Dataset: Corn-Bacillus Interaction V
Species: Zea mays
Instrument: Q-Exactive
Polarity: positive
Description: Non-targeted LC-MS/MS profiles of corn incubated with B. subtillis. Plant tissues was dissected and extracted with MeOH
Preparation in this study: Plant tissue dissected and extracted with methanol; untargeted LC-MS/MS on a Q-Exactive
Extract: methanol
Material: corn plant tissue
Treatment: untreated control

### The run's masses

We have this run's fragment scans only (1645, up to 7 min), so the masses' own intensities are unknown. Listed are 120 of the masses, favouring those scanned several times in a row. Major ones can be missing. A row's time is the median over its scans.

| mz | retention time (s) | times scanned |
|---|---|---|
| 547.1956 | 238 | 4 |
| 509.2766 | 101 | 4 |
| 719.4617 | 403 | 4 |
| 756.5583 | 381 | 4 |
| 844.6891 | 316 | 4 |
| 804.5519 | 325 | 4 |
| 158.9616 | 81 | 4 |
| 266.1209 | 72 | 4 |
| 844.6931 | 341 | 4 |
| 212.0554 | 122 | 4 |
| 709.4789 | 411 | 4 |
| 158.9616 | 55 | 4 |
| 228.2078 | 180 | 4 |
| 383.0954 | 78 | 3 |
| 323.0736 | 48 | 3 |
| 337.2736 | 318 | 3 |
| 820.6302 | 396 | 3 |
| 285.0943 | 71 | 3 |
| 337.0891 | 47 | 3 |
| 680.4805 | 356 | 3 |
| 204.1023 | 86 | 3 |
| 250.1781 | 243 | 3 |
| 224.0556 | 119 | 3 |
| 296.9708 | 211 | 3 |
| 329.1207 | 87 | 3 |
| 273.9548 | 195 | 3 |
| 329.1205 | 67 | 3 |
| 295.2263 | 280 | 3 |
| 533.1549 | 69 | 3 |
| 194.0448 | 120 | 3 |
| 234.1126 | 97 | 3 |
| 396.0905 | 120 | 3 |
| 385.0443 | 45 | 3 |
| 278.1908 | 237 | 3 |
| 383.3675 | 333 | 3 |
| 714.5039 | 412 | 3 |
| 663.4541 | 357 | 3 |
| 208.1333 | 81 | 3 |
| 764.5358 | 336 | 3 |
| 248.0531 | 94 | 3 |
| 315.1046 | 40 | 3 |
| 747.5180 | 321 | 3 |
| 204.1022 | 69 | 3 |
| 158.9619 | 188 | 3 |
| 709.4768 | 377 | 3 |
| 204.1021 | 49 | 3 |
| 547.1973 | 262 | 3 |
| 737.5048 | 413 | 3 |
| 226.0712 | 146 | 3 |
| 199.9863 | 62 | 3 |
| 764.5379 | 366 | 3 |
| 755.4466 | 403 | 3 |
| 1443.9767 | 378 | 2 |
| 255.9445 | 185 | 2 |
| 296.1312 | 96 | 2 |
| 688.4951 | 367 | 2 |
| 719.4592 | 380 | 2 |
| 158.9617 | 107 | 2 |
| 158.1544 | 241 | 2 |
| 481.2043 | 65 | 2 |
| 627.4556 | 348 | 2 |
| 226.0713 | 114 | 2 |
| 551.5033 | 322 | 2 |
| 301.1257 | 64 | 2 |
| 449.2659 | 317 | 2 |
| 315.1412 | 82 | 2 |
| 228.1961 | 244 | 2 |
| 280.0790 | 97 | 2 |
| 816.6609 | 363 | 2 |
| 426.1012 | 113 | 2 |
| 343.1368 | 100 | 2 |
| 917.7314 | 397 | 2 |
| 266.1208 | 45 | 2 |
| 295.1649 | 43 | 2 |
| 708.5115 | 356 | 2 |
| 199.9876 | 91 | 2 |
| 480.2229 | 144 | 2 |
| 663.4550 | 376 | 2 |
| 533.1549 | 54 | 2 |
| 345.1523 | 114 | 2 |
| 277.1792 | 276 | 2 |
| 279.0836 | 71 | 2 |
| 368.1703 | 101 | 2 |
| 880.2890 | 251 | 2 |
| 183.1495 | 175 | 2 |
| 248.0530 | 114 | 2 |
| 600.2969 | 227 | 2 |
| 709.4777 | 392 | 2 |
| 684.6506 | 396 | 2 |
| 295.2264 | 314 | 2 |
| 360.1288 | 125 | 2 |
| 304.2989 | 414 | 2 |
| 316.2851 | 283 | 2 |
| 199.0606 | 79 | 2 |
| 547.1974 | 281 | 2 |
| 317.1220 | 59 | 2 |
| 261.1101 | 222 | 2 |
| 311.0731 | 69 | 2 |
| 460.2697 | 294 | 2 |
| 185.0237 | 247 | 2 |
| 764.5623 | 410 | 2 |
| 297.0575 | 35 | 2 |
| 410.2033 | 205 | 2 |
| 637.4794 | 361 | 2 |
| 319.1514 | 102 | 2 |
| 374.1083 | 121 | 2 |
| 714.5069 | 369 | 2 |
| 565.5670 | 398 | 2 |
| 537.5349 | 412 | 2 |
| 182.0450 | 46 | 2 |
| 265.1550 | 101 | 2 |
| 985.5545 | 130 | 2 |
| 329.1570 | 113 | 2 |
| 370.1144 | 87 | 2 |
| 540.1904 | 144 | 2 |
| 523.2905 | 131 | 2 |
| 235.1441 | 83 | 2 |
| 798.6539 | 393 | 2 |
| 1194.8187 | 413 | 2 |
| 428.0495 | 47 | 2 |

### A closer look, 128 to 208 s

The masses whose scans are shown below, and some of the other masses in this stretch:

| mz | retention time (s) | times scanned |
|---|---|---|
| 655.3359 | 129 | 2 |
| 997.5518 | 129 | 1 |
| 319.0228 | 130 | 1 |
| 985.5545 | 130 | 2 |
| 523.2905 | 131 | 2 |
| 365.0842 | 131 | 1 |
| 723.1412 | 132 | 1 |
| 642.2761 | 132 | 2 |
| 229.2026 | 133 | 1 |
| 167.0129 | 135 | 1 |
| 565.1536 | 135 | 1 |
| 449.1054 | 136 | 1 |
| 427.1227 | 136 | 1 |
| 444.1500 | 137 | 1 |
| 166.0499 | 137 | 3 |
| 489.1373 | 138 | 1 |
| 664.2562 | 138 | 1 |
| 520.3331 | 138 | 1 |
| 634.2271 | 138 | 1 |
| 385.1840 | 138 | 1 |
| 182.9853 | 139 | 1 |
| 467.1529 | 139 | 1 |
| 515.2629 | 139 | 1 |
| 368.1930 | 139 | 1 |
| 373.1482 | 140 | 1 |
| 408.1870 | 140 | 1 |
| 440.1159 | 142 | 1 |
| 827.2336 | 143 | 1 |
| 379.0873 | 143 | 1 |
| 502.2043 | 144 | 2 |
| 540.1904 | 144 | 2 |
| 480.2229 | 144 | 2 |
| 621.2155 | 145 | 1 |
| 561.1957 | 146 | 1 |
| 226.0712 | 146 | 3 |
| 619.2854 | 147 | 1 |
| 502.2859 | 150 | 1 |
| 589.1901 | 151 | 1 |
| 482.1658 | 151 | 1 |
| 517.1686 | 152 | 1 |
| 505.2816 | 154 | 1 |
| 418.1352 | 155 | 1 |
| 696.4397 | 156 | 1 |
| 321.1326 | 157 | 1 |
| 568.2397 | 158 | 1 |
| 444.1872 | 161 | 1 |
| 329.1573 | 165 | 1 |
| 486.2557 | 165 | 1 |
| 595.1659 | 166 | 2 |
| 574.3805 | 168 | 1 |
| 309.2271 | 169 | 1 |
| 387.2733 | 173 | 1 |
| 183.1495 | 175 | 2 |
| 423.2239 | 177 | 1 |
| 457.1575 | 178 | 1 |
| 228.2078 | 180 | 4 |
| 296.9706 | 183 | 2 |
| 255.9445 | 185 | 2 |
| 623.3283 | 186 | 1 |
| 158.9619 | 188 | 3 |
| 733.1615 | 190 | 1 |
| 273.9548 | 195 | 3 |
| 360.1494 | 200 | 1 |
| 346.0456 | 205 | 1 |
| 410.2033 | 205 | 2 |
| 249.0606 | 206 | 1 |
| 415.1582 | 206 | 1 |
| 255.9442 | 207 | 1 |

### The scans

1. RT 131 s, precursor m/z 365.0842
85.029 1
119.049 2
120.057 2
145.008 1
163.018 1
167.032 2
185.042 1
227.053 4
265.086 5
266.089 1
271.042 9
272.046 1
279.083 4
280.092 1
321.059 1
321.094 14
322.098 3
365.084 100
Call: [M+Na]+ of C15H18O9; a weak lead is O=C(O)CC(=O)OCC1OC(Oc2ccccc2)C(O)C(O)C1O or something close to it.
Annotated peaks:
365.084 C15H18NaO9+ precursor
321.094 C14H18NaO7+ loss of CO2
279.083 C12H16NaO6+ loss of C3H2O3
271.042 C9H12NaO8+ loss of C6H6O
227.053 C8H12NaO6+
185.042 C6H10NaO5+
167.032 C6H8NaO4+
120.057 C8H8O+•
119.049 C8H7O+
85.029 C4H5O2+

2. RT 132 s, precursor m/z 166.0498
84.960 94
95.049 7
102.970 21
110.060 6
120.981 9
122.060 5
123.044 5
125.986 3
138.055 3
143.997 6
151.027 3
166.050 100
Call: Ion formula C8H8NO3+; adduct and structure open. Possibly formed in the source. Much of the strong signal is not assigned to this ion.

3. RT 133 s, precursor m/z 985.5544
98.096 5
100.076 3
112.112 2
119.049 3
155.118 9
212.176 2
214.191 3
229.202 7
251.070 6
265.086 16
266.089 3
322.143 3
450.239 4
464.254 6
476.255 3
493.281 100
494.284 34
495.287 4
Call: Best ion formula, uncertain: C56H73N8O8+.
Annotated peaks:
251.070 C16H11O3+
229.202 C11H25N4O+
155.118 C8H15N2O+
98.096 C6H12N+

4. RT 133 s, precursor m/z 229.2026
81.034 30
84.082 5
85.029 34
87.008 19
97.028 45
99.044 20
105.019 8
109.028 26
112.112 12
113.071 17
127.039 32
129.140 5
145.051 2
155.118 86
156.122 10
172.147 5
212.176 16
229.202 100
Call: Ion formula C11H25N4O+; adduct and structure open. A better scan would help confirm this.

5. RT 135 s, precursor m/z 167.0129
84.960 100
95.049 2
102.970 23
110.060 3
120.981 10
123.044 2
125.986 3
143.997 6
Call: Likely calcium adduct ion: CaC5H7N2O2+.

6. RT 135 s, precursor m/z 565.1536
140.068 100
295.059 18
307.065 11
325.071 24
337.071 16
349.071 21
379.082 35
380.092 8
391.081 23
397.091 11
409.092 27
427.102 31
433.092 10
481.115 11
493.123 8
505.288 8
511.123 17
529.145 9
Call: Ion formula C26H29O14+; adduct and structure open. Much of the strong signal is not assigned to this ion.

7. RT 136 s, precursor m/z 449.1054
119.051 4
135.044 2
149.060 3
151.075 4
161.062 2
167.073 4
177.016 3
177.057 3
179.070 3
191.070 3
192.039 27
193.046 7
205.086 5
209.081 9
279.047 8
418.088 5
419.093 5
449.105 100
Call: Best ion formula, uncertain: C21H21O11+. Possibly formed in the source.

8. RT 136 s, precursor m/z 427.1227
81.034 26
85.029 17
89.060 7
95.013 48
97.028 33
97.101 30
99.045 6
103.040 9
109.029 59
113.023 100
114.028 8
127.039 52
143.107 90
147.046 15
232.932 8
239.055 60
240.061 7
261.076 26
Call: Best ion formula, uncertain: C19H23O11+. This ion alone may not settle the call.
Annotated peaks:
261.076 C14H13O5+
239.055 C11H11O6+
143.107 C8H15O2+
127.039 C6H7O3+
113.023 C5H5O3+
109.029 C6H5O2+
103.040 C4H7O3+
99.045 C5H7O2+
97.101 C7H13+
97.028 C5H5O2+
95.013 C5H3O2+
89.060 C4H9O2+
85.029 C4H5O2+
81.034 C5H5O+

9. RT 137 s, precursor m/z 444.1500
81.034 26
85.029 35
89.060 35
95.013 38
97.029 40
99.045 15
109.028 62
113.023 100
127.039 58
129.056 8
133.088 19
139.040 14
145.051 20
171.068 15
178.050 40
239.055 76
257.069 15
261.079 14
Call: Best ion formula, uncertain: C19H26NO11+.
Annotated peaks:
261.079 C17H11NO2+•
239.055 C11H11O6+
178.050 C9H8NO3+
171.068 C11H9NO+•
127.039 C6H7O3+
113.023 C5H5O3+
109.028 C6H5O2+
99.045 C5H7O2+
97.029 C5H5O2+
95.013 C5H3O2+
89.060 C4H9O2+
85.029 C4H5O2+
81.034 C5H5O+

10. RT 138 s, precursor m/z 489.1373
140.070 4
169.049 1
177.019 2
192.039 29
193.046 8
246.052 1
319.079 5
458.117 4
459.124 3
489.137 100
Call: Ion C22H26NaO11+, likely [M+Na]+ of C22H26O11; structure open.
Annotated peaks:
489.137 C22H26NaO11+ precursor
459.124 C21H24NaO10+ loss of CH2O
458.117 C21H23NaO10+•
319.079 C14H16NaO7+
193.046 C8H10NaO4+
192.039 C8H9NaO4+•
177.019 C9H5O4+

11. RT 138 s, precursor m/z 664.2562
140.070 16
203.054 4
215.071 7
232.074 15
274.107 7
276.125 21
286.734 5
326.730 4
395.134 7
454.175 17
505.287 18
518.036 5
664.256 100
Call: Ion formula C30H43NNaO14+; adduct and structure open. This ion alone may not settle the call.
Annotated peaks:
664.256 C30H43NNaO14+ precursor
395.134 C19H23O9+
276.125 C15H18NO4+
274.107 C15H16NO4+
232.074 C14H11NNaO+
215.071 C13H11O3+
203.054 C8H11O6+
140.070 C7H10NO2+

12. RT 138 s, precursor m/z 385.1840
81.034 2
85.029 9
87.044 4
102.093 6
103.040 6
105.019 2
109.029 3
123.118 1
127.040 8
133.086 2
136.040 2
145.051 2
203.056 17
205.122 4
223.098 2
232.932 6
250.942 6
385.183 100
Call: Small ions: 133.086 C6H13O3+, 109.029 C6H5O2+, 105.019 C3H5O4+, 87.044 C4H7O2+, 85.029 C4H5O2+, 81.034 C5H5O+.

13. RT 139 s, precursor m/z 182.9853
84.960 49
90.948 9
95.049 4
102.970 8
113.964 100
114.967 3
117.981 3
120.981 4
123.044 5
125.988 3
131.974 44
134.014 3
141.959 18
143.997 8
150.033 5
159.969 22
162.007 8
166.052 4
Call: Reads as inorganic or metal-containing ion.

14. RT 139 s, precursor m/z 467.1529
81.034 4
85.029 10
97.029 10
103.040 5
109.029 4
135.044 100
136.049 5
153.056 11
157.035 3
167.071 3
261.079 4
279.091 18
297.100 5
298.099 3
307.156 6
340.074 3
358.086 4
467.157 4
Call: Ion C22H27O11+, likely [M+H]+ of C22H26O11; structure open. This ion alone may not settle the call.
Annotated peaks:
467.157 C22H27O11+ precursor
307.156 C17H23O5+
135.044 C8H7O2+
103.040 C4H7O3+
97.029 C5H5O2+
85.029 C4H5O2+
81.034 C5H5O+

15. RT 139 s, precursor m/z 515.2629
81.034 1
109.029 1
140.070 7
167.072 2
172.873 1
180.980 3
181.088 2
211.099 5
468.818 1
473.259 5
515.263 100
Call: [M+Na]+ of C28H36N4O4; a weak lead is O=C1C2c3cc(ccc3OC2c2ccc(O)cc2)C2CC(O)=NCCCN1CCCCNCCCN2 or something close to it. Class: 2-arylbenzofuran flavonoids. This ion alone may not settle the call.
Annotated peaks:
515.263 C28H36N4NaO4+ precursor
211.099 C14H13NO+•
181.088 C13H11N+•
167.072 C12H9N+•
140.070 C7H10NO2+
81.034 C5H5O+

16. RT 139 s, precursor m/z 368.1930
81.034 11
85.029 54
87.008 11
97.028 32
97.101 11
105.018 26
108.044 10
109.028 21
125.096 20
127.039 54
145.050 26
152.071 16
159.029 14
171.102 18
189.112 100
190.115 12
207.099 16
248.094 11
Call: Ion C15H30NO9+, likely [M+NH4]+ of C15H26O9; structure open.
Annotated peaks:
189.112 C9H17O4+
171.102 C9H15O3+
159.029 C6H7O5+
152.071 C8H10NO2+
145.050 C6H9O4+
127.039 C6H7O3+
125.096 C8H13O+
109.028 C6H5O2+
105.018 C3H5O4+
97.101 C7H13+
97.028 C5H5O2+
87.008 C3H3O3+
85.029 C4H5O2+
81.034 C5H5O+

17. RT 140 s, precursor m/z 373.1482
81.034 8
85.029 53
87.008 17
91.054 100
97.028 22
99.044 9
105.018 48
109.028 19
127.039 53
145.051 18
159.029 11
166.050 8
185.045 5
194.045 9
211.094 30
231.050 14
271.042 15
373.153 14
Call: Elutes with scan 16, and the two masses fit one molecule, C15H26O9, as [M+NH4]+ there and [M+Na]+ here. So this ion is probably C15H26NaO9+.
Annotated peaks:
271.042 C9H12NaO8+
231.050 C9H11O7+
211.094 C9H16NaO4+
185.045 C8H9O5+
159.029 C6H7O5+
127.039 C6H7O3+
109.028 C6H5O2+
105.018 C3H5O4+
99.044 C5H7O2+
97.028 C5H5O2+
91.054 C7H7+
87.008 C3H3O3+
85.029 C4H5O2+
81.034 C5H5O+

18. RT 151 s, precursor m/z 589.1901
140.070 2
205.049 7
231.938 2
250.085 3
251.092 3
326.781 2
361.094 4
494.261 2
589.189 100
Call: Ion C27H34NaO13+, likely [M+Na]+ of C27H34O13; structure open.
Annotated peaks:
589.189 C27H34NaO13+ precursor
361.094 C18H17O8+
251.092 C13H15O5+
250.085 C13H14O5+•
205.049 C11H9O4+
Possible structures for C27H34O13 [M+Na]+ (probability):
COc1cc(C=CC(=O)OCC2OC(Oc3c(OC)cc(CC(O)CO)cc3OC)C(O)C(O)C2O)ccc1O (in silico) (0.14)
something else (0.86)

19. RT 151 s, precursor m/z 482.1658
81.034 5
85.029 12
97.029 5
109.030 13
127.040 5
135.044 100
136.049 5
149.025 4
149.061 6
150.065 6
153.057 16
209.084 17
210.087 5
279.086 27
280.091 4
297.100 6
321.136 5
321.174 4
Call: Ion C22H28NO11+, likely [M+NH4]+ of C22H24O11; structure open. Class: Tannins.
Annotated peaks:
279.086 C14H15O6+
209.084 C14H11NO+•
153.057 C11H7N+•
135.044 C8H7O2+
97.029 C5H5O2+
85.029 C4H5O2+
81.034 C5H5O+
Possible structures for C22H24O11 [M+NH4]+ (probability):
COc1ccc(C(=O)OCC2OC(Oc3ccc(C(=O)O)cc3OC)C(O)C(O)C2O)cc1 (in silico) (0.09)
COc1cc(C(=O)O)ccc1OC1OC(COC(=O)c2ccc(O)c(C)c2)C(O)C(O)C1O (in silico) (0.03)
something else (0.88)

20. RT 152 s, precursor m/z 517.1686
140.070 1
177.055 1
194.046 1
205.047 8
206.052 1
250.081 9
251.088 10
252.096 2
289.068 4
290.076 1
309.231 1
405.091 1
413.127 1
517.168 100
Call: Ion C24H30NaO11+, likely [M+Na]+ of C24H30O11; structure open.
Annotated peaks:
517.168 C24H30NaO11+ precursor
289.068 C13H14NaO6+
251.088 C11H16NaO5+
250.081 C11H15NaO5+•
205.047 C9H10NaO4+
177.055 C10H9O3+

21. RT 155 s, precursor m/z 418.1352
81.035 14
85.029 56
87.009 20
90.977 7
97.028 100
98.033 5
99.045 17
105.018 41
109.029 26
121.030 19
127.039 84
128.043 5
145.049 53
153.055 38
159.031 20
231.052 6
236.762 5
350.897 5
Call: Ion C17H24NO11+, likely [M+NH4]+ of C17H20O11; structure open. Class: Organooxygen compounds.
Annotated peaks:
159.031 C9H5NO2+•
153.055 C8H9O3+
145.049 C6H9O4+
127.039 C6H7O3+
109.029 C6H5O2+
105.018 C3H5O4+
99.045 C5H7O2+
97.028 C5H5O2+
87.009 C3H3O3+
85.029 C4H5O2+
81.035 C5H5O+
Possible structures for C17H20O11 [M+NH4]+ (probability):
COC(=O)c1ccccc1OC1OC(COC(=O)CC(=O)O)C(O)C(O)C1O (in silico) (0.11)
something else (0.89)

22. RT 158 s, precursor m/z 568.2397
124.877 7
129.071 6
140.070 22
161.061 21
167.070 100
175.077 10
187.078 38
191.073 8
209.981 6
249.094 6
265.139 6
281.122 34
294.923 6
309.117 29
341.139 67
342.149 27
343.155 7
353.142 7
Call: Best ion formula, uncertain: C27H38NO12+. This ion alone may not settle the call.
Annotated peaks:
341.139 C20H21O5+
309.117 C12H21O9+
281.122 C11H21O8+
167.070 C9H11O3+
129.071 C10H9+

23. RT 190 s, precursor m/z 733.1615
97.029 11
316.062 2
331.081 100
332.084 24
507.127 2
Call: Tentative formulas, best first: C33H33O19+ 0.87; C31H34NaO19+ 0.11. If right, neutral C33H32O19, [M+H]+. Under C33H33O19+: peaks explained: 331.081 C17H15O7+, 97.029 C5H5O2+.

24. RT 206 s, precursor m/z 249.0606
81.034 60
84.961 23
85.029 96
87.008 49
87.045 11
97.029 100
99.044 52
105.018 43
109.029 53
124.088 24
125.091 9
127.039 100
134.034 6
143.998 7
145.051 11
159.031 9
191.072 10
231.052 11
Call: Ion formula C9H13O8+; adduct and structure open.
Annotated peaks:
127.039 C6H7O3+
109.029 C6H5O2+
105.018 C3H5O4+
99.044 C5H7O2+
97.029 C5H5O2+
87.045 C4H7O2+
87.008 C3H3O3+
85.029 C4H5O2+
81.034 C5H5O+
Possible structures (probability):
O=C(O)CC(=O)OCC1OC(O)C(O)C(O)C1O as [M+H-H2O]+ (0.16)
O=C1CC(=O)OC2C(O)C(O)OC(CO1)C2O as [M+H]+ (0.03)
something else (0.81)

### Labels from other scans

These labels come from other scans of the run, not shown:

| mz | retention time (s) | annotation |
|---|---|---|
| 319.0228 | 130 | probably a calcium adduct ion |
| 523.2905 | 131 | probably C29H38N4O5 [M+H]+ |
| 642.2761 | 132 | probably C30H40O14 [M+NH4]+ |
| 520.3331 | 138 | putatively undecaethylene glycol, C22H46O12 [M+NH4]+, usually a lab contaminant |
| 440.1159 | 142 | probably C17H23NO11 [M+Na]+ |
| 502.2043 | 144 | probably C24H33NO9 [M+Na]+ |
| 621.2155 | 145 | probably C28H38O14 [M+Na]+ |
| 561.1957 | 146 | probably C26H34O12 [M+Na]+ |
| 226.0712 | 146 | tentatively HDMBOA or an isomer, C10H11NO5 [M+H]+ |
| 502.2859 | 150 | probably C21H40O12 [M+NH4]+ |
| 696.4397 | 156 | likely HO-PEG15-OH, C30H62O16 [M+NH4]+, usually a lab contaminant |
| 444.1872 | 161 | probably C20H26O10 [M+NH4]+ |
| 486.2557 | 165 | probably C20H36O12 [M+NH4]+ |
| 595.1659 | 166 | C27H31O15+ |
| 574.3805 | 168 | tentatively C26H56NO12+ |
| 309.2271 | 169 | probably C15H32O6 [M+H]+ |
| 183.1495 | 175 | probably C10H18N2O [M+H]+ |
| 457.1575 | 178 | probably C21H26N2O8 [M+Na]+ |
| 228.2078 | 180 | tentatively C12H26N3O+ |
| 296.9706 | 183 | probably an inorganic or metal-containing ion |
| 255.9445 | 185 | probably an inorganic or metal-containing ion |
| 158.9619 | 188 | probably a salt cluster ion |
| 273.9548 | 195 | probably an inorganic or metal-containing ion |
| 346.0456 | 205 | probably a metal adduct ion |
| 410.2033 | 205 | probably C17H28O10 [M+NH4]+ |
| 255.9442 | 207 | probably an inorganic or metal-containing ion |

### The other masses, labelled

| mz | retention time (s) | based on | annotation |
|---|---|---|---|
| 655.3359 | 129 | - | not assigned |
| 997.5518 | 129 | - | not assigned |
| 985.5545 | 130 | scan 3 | tentatively C56H73N8O8+ |
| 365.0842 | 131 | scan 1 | tentatively O=C(O)CC(=O)OCC1OC(Oc2ccccc2)C(O)C(O)C1O or an isomer, C15H18O9 [M+Na]+ |
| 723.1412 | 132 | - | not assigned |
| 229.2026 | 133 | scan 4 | probably C11H25N4O+ |
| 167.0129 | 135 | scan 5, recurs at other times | probably a calcium adduct ion (perhaps background, or a peak's tail) |
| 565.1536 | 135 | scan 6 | probably C26H29O14+ (the spectrum may be mixed) |
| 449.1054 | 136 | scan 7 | tentatively C21H21O11+ |
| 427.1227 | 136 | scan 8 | tentatively C19H23O11+ |
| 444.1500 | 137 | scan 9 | tentatively C19H26NO11+ |
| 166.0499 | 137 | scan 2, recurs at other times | probably C8H8NO3+ (the spectrum may be mixed) (perhaps background, or a peak's tail) |
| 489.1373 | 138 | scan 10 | probably C22H26O11 [M+Na]+ |
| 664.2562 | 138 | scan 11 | probably C30H43NNaO14+ |
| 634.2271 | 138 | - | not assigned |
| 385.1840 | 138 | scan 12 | not assigned |
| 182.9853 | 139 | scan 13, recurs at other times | probably an inorganic or metal-containing ion (perhaps background, or a peak's tail) |
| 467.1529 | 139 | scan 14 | probably C22H26O11 [M+H]+ |
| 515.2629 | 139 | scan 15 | tentatively O=C1C2c3cc(ccc3OC2c2ccc(O)cc2)C2CC(O)=NCCCN1CCCCNCCCN2 or an isomer, C28H36N4O4 [M+Na]+ |
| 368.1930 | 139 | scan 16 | probably C15H26O9 [M+NH4]+ |
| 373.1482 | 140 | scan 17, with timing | probably [M+Na]+ of the molecule that gives 368.1930 (C15H26O9) |
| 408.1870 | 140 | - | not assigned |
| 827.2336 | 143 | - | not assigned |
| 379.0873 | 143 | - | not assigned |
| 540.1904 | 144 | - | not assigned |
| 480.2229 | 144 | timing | probably [M+H]+ of the molecule that gives 502.2043 (C24H33NO9) |
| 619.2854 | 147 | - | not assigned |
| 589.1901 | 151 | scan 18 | probably C27H34O13 [M+Na]+ |
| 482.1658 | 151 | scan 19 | probably C22H24O11 [M+NH4]+ |
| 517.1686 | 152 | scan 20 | probably C24H30O11 [M+Na]+ |
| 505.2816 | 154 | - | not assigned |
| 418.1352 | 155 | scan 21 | probably C17H20O11 [M+NH4]+ |
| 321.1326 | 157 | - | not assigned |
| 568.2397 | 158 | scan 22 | tentatively C27H38NO12+ |
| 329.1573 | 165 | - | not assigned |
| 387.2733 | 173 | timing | probably [2M+Na]+ of the molecule that gives 183.1495 (C10H18N2O) |
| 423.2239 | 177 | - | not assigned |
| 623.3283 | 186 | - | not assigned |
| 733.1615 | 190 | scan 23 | not assigned |
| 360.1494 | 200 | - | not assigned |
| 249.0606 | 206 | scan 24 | C9H13O8+ |
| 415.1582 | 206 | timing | probably [M+Na]+ of the molecule that gives 410.2033 (C17H28O10) |

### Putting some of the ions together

- At 139 s, 2 masses probably come from one molecule, C15H26O9: 368.1930 [M+NH4]+ and 373.1482 [M+Na]+.
- At 144 s, 2 masses probably come from one molecule, C24H33NO9: 502.2043 [M+Na]+ and 480.2229 [M+H]+.
- At 175 s, 2 masses probably come from one molecule, C10H18N2O: 183.1495 [M+H]+ and 387.2733 [2M+Na]+.
- At 205 s, 2 masses probably come from one molecule, C17H28O10: 410.2033 [M+NH4]+ and 415.1582 [M+Na]+.